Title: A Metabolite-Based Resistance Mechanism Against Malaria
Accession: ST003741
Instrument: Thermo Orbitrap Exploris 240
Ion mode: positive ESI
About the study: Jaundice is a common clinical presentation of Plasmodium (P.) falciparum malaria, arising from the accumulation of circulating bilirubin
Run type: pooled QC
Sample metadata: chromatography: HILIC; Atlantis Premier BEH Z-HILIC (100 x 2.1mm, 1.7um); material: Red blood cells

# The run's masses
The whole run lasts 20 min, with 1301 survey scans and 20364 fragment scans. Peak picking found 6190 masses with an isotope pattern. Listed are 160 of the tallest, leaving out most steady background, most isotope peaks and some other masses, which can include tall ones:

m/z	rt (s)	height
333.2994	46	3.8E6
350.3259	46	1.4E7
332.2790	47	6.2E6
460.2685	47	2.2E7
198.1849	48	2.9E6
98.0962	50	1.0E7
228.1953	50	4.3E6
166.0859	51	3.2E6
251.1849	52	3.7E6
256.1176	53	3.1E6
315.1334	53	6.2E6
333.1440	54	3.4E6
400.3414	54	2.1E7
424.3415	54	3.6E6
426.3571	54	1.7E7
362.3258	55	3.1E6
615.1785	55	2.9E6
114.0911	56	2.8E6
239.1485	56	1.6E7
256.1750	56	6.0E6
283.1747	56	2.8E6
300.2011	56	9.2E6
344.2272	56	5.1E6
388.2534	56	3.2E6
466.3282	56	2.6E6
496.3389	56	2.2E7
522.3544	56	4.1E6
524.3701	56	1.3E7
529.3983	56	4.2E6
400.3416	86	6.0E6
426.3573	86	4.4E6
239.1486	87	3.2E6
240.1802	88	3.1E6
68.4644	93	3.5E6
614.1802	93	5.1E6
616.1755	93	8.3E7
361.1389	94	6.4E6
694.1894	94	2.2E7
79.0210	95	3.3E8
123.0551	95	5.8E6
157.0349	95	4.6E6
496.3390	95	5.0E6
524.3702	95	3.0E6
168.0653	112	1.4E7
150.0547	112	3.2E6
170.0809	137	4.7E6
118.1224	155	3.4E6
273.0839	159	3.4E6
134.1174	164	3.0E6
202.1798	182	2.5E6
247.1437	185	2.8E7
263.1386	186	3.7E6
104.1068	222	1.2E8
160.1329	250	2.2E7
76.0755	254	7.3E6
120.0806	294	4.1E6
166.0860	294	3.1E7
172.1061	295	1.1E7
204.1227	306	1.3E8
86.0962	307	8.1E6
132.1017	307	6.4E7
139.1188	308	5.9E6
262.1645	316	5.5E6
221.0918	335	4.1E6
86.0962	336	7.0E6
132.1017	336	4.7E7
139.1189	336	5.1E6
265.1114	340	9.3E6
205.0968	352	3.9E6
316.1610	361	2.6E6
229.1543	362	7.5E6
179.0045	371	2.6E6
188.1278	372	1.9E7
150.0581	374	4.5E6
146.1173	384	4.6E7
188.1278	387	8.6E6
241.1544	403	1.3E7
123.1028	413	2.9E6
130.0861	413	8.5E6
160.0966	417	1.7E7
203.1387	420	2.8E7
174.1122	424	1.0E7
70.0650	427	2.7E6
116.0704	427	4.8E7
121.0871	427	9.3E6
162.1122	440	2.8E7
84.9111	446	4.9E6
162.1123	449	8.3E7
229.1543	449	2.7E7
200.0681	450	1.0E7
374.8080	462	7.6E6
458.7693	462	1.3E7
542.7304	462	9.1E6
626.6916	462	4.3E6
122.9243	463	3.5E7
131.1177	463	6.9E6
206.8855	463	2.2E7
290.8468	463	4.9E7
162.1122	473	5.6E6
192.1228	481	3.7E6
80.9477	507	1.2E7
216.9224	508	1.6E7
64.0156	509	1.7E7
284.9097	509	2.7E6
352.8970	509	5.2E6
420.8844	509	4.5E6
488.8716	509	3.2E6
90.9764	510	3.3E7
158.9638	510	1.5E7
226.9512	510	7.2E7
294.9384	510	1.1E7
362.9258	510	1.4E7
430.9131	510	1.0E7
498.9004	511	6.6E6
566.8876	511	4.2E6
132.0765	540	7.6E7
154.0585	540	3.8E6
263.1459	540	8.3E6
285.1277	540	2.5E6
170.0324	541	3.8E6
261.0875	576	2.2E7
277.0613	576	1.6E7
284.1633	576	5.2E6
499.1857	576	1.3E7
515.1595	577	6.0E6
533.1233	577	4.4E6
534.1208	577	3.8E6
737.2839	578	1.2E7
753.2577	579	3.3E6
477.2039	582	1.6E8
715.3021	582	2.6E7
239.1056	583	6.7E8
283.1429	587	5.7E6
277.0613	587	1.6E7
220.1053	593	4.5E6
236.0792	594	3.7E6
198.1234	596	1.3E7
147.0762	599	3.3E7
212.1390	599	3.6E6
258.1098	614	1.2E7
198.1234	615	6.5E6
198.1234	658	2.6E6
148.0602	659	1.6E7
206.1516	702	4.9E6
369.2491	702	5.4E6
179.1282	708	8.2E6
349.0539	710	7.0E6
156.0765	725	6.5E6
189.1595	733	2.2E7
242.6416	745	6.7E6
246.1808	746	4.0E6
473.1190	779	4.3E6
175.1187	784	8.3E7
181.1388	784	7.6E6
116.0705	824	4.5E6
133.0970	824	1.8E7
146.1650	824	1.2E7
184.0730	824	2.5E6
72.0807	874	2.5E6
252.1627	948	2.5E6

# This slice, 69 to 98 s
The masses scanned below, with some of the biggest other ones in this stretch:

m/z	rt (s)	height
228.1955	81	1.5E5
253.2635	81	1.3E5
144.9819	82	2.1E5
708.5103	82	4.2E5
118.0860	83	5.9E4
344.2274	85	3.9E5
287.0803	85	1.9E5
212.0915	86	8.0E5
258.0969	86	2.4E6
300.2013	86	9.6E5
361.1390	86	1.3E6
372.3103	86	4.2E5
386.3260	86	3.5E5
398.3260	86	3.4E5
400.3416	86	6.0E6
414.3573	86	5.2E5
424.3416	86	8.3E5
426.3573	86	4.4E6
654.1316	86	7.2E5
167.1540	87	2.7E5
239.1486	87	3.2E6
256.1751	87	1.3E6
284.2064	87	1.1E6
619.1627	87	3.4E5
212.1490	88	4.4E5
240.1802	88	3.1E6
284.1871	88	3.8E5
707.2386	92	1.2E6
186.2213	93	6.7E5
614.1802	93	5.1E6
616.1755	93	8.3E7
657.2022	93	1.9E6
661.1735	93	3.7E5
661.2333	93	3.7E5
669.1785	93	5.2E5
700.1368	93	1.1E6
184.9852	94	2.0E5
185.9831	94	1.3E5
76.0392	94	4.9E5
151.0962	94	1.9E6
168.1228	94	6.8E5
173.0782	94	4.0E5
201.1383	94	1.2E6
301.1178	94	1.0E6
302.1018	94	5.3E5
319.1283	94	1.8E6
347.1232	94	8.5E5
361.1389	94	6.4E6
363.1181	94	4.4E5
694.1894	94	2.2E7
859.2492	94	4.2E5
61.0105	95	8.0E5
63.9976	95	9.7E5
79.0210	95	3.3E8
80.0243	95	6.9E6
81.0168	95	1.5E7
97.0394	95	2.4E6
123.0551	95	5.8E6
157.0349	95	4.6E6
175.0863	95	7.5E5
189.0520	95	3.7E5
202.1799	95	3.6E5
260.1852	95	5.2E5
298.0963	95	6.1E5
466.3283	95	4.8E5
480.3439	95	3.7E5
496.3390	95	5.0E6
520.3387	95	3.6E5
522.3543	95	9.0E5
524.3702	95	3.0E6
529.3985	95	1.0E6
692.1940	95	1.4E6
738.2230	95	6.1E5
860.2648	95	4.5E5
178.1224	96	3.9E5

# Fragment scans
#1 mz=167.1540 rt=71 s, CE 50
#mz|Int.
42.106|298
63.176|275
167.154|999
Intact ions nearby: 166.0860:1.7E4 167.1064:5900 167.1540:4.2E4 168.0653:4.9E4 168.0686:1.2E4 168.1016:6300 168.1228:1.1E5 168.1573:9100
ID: Best ion formula, uncertain: C10H19N2+. This scan alone may not settle the call.

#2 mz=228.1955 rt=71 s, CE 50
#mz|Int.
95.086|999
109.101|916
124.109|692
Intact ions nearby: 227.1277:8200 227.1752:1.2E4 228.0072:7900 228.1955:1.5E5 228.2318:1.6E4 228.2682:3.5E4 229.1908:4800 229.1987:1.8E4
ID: The ion is C13H26NO2+. Estimated probability 0.99.

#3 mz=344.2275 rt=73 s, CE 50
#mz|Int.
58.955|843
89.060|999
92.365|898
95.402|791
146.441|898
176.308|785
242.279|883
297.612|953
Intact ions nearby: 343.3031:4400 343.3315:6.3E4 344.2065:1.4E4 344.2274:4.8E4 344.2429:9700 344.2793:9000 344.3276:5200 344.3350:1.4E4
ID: Likely heptaethylene glycol, OCCOCCOCCOCCOCCOCCOCCO (C14H30O8, [M+NH4]+). Much of the strong signal is not assigned to this ion. The spectrum may be mixed.

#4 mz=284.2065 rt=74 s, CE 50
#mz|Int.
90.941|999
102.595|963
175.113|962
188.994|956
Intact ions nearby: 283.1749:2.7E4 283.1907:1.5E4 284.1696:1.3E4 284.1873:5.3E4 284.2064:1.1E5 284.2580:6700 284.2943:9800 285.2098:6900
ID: Best ion formula, uncertain: C12H30NO6+. This scan alone may not settle the call. Much of the strong signal is not assigned to this ion.

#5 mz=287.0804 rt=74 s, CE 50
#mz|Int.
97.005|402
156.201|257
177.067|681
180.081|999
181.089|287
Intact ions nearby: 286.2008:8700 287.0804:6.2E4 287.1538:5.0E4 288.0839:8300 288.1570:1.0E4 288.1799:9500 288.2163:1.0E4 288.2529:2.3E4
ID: Best ion formula, uncertain: C9H21O6P2+. This scan alone may not settle the call. The spectrum may be mixed.

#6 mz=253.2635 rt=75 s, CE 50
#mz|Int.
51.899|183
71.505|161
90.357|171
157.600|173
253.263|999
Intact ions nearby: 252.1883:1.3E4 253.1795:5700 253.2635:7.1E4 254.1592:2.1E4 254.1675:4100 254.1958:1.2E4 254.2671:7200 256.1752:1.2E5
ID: Best ion formula, uncertain: C16H33N2+. This scan alone may not settle the call.

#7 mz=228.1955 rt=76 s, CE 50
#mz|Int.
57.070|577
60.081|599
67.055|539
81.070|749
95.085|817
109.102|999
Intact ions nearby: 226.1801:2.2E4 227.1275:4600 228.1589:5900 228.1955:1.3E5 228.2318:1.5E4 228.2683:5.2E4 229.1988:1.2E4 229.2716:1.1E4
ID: The ion is C13H26NO2+. Estimated probability 1.00.

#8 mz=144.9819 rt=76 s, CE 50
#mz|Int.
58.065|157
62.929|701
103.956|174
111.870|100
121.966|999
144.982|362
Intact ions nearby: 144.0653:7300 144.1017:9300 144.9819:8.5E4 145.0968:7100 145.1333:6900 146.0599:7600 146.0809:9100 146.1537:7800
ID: Reads as inorganic or metal-containing ion. Estimated probability 0.65.

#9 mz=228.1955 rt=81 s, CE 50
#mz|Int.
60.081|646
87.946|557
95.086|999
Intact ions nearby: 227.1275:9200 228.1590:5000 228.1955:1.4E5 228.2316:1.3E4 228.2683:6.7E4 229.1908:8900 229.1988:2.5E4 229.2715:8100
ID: The ion is C13H26NO2+. Estimated probability 0.99.

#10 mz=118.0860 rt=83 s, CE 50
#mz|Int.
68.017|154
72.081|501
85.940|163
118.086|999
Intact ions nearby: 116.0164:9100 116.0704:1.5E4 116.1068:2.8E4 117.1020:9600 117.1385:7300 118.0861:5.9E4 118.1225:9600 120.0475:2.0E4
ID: The ion is C5H12NO2+. Estimated probability 0.99. Class: Carboxylic acids and derivatives.

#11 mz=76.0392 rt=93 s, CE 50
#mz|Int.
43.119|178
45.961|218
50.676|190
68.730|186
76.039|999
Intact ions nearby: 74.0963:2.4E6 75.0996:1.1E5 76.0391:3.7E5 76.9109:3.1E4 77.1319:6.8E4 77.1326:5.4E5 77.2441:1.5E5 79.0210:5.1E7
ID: Best ion formula, uncertain: C2H6NO2+. This scan alone may not settle the call.

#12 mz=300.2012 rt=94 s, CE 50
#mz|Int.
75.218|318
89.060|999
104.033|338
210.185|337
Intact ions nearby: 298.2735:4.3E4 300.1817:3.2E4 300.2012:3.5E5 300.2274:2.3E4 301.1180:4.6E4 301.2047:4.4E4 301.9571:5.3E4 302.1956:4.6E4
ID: Best ion formula, uncertain: C12H30NO7+. Estimated probability 0.60.
Possible structures for C12H26O7 [M+NH4]+ (probability): Hexaethylene glycol, OCCOCCOCCOCCOCCOCCO 0.37; none of these 0.63

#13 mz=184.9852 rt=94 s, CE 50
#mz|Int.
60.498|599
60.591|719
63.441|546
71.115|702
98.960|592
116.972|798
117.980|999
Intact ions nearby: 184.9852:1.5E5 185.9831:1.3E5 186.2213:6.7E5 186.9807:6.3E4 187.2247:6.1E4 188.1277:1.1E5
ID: Reads as inorganic or metal-containing ion. This scan alone may not settle the call. Estimated probability 0.78.

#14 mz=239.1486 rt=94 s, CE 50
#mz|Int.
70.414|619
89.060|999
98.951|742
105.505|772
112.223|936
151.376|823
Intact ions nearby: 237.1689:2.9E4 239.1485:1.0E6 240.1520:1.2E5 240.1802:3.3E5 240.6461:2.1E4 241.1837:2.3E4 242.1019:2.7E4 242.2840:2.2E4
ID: The ion is C10H23O6+. This scan alone may not settle the call. Much of the strong signal is not assigned to this ion.

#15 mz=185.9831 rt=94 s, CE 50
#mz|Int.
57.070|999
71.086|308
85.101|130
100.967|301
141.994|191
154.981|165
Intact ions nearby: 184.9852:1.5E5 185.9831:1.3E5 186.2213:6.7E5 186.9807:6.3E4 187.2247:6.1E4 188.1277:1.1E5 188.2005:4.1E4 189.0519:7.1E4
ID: Reads as inorganic or metal-containing ion. This scan alone may not settle the call. Estimated probability 0.78. The spectrum may be mixed.

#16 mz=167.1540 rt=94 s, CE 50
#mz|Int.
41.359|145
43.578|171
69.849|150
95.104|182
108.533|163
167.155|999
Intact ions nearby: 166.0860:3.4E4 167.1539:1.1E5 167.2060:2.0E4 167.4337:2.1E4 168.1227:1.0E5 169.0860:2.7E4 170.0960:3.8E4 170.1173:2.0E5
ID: Best ion formula, uncertain: C10H19N2+. This scan alone may not settle the call.

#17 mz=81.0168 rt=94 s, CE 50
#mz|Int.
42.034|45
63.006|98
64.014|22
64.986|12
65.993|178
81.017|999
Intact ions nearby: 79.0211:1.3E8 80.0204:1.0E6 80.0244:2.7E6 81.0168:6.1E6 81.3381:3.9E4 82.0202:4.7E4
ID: Mass differences fit H2O to 63.006. No confident formula. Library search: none.

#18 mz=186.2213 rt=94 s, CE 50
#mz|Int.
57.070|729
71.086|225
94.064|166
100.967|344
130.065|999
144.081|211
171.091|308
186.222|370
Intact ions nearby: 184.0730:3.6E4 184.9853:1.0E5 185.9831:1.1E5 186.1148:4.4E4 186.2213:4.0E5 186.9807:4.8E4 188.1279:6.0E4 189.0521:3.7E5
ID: Best ion formula, uncertain: C12H28N+.

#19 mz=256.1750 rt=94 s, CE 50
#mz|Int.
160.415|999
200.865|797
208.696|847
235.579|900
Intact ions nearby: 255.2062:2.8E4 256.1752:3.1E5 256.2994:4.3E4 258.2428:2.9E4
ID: Best ion formula, uncertain: C10H26NO6+. This scan alone may not settle the call. Much of the strong signal is not assigned to this ion.

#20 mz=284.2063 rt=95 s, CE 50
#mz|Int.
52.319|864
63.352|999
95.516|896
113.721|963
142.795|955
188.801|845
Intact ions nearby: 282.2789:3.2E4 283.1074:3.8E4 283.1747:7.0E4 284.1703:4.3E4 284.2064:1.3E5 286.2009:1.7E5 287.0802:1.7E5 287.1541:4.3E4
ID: Best ion formula, uncertain: C12H30NO6+. This scan alone may not settle the call. Much of the strong signal is not assigned to this ion.

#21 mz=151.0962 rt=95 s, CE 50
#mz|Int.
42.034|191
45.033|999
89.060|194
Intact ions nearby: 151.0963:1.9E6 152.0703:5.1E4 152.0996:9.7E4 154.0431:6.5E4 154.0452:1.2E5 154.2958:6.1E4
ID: [M+H]+ of C6H14O4; best candidate, uncertain: Triethylene glycol, OCCOCCOCCO. Estimated probability 0.55. Class: Organooxygen compounds.
Possible structures for C6H14O4 [M+H]+ (probability): Triethylene glycol, OCCOCCOCCO 0.55; none of these 0.45

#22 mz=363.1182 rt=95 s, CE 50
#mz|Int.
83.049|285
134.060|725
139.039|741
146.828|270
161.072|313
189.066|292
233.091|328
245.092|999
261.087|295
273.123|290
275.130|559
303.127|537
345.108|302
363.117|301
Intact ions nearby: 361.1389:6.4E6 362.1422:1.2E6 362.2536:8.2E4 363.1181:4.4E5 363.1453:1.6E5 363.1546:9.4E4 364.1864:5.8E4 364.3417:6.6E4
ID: Mass differences fit H2O to 345.108. Best ion formula, uncertain: C17H19N2O7+. Estimated probability 0.51.

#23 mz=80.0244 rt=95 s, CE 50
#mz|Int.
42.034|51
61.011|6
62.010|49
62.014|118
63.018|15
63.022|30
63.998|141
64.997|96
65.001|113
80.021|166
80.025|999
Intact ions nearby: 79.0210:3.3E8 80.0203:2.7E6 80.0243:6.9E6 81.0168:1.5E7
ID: Mass differences fit H2O to 62.014. The ion is C2H7OS+. The selected precursor is its M+1 isotope peak.

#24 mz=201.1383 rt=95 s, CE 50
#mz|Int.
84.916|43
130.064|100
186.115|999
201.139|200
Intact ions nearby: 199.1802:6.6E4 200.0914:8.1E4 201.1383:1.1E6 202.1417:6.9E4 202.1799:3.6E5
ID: C13H17N2+; most likely C13H16N2 as [M+H]+. No structure assigned. Estimated probability 0.85.
Possible structures for C13H18N2O [M+H-H2O]+ (probability): 5-MeO-DMT, COc1ccc2[nH]cc(CCN(C)C)c2c1 0.14; none of these 0.86

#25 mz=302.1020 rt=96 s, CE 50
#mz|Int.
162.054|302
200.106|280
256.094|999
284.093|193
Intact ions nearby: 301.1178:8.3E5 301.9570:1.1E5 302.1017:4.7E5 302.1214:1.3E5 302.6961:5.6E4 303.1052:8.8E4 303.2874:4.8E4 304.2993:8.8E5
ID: Mass differences fit H2O to 284.093. Best ion formula, uncertain: C16H16NO5+.

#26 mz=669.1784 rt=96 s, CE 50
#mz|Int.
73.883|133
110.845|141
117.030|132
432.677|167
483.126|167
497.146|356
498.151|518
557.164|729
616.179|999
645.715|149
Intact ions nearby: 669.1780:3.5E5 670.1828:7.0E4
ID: Tentative formulas, best first: C31H34NaO15+, score 0.66. Top candidate: [M+Na]+ of C31H34O15. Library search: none.

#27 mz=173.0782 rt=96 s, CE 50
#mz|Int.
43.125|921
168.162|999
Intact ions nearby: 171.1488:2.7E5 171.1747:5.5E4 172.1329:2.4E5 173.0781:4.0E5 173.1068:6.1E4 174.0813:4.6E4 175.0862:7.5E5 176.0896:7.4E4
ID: Appears at about the same time as scan 21, and the two masses fit one molecule, C6H14O4, as [M+H]+ there and [M+Na]+ here. The ion is then C6H14NaO4+.

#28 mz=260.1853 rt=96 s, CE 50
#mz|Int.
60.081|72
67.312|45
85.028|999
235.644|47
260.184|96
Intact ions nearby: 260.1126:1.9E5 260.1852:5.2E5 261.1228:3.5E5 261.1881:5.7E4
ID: The ion is C13H26NO4+. Estimated probability 0.99.

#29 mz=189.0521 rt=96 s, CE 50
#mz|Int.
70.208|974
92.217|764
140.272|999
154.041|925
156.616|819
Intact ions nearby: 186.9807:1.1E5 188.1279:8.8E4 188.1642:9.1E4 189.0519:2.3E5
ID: Comes out with scan 21, and together they fit one molecule, C6H14O4, as [M+H]+ there and [M+K]+ here. The ion is then C6H14KO4+.

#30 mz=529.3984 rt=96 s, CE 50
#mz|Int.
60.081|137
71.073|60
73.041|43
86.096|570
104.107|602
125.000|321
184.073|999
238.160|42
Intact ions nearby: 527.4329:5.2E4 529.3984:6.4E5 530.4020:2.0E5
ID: No confident formula. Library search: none.

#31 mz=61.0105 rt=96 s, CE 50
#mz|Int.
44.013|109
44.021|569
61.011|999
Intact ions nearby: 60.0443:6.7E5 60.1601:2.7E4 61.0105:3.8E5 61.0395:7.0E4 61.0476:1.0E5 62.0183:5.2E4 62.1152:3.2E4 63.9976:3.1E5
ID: The ion is C2H5S+. This ion alone may not settle the call.

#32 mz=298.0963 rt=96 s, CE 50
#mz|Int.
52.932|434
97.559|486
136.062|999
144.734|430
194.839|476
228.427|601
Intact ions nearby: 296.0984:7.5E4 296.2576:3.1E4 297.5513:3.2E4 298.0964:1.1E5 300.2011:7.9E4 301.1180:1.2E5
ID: C11H16N5O3S+; most likely C11H15N5O3S as [M+H]+. No structure assigned. Much of the strong signal is not assigned to this ion.

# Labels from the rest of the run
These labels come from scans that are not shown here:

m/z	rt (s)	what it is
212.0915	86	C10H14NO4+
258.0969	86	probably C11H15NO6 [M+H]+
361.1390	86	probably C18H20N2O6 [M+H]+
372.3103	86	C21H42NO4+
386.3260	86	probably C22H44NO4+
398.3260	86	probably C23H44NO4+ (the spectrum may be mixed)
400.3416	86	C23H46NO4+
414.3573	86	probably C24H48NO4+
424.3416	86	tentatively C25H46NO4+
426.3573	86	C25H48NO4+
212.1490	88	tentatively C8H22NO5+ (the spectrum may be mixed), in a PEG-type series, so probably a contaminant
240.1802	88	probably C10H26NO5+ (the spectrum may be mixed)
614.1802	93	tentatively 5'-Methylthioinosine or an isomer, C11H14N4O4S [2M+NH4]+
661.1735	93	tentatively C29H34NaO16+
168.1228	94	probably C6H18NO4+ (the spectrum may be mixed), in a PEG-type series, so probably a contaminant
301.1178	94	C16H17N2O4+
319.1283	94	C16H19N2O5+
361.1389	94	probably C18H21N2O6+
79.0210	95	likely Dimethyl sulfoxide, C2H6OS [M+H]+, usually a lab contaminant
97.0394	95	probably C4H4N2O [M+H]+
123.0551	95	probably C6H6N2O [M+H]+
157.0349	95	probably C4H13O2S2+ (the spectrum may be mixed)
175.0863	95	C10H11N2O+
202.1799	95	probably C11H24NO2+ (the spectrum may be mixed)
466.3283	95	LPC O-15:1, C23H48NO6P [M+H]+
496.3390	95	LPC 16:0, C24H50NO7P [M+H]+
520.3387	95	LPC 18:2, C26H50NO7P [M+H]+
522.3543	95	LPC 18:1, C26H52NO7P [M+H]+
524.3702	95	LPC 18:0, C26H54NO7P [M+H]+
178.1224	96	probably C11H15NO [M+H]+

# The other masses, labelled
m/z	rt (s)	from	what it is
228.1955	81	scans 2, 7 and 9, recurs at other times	C13H26NO2+ (perhaps background, or a peak's tail)
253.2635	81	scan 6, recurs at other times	tentatively C16H33N2+ (perhaps background, or a peak's tail)
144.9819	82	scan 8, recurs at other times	probably an inorganic or metal-containing ion (perhaps background, or a peak's tail)
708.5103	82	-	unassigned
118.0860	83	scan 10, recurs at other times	C5H12NO2+ (perhaps background, or a peak's tail)
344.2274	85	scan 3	likely heptaethylene glycol, C14H30O8 [M+NH4]+ (the spectrum may be mixed), usually a lab contaminant
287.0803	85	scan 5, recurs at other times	tentatively C9H21O6P2+ (the spectrum may be mixed) (perhaps background, or a peak's tail)
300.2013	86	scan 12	tentatively C12H30NO7+, in a PEG-type series, so probably a contaminant
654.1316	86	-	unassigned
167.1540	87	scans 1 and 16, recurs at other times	tentatively C10H19N2+ (perhaps background, or a peak's tail)
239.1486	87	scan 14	probably C10H23O6+ (the spectrum may be mixed)
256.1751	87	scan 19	tentatively C10H26NO6+ (the spectrum may be mixed), in a PEG-type series, so probably a contaminant
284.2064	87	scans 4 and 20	tentatively C12H30NO6+ (the spectrum may be mixed)
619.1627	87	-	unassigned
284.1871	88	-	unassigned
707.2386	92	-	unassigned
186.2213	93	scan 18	tentatively C12H28N+
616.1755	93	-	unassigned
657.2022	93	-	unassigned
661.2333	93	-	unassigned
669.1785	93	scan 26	unassigned
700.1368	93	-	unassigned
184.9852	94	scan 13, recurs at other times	probably an inorganic or metal-containing ion (perhaps background, or a peak's tail)
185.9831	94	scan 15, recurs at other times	probably an inorganic or metal-containing ion (perhaps background, or a peak's tail)
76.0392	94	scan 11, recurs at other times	tentatively C2H6NO2+ (perhaps background, or a peak's tail)
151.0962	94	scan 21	tentatively Triethylene glycol, C6H14O4 [M+H]+, usually a lab contaminant
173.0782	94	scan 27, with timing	probably [M+Na]+ of the molecule that gives 151.0962 (tentatively Triethylene glycol), usually a lab contaminant
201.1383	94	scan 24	probably C13H16N2 [M+H]+
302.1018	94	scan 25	tentatively C16H16NO5+
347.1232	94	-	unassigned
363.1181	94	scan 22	tentatively C17H19N2O7+
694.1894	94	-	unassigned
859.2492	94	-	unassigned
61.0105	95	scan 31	probably C2H5S+
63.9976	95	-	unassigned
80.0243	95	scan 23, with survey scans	probably an isotope peak of 79.0210
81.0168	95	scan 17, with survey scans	probably an isotope peak of 79.0210
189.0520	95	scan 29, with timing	probably [M+K]+ of the molecule that gives 151.0962 (tentatively Triethylene glycol), usually a lab contaminant
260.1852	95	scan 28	C13H26NO4+
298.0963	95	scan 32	probably C11H15N5O3S [M+H]+ (the spectrum may be mixed)
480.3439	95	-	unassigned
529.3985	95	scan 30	unassigned
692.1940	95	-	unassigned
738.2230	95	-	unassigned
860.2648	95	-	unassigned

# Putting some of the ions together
- At 94 s, 3 masses probably come from one molecule, tentatively Triethylene glycol (C6H14O4), usually a lab contaminant: 151.0962 [M+H]+, 173.0782 [M+Na]+ and 189.0520 [M+K]+.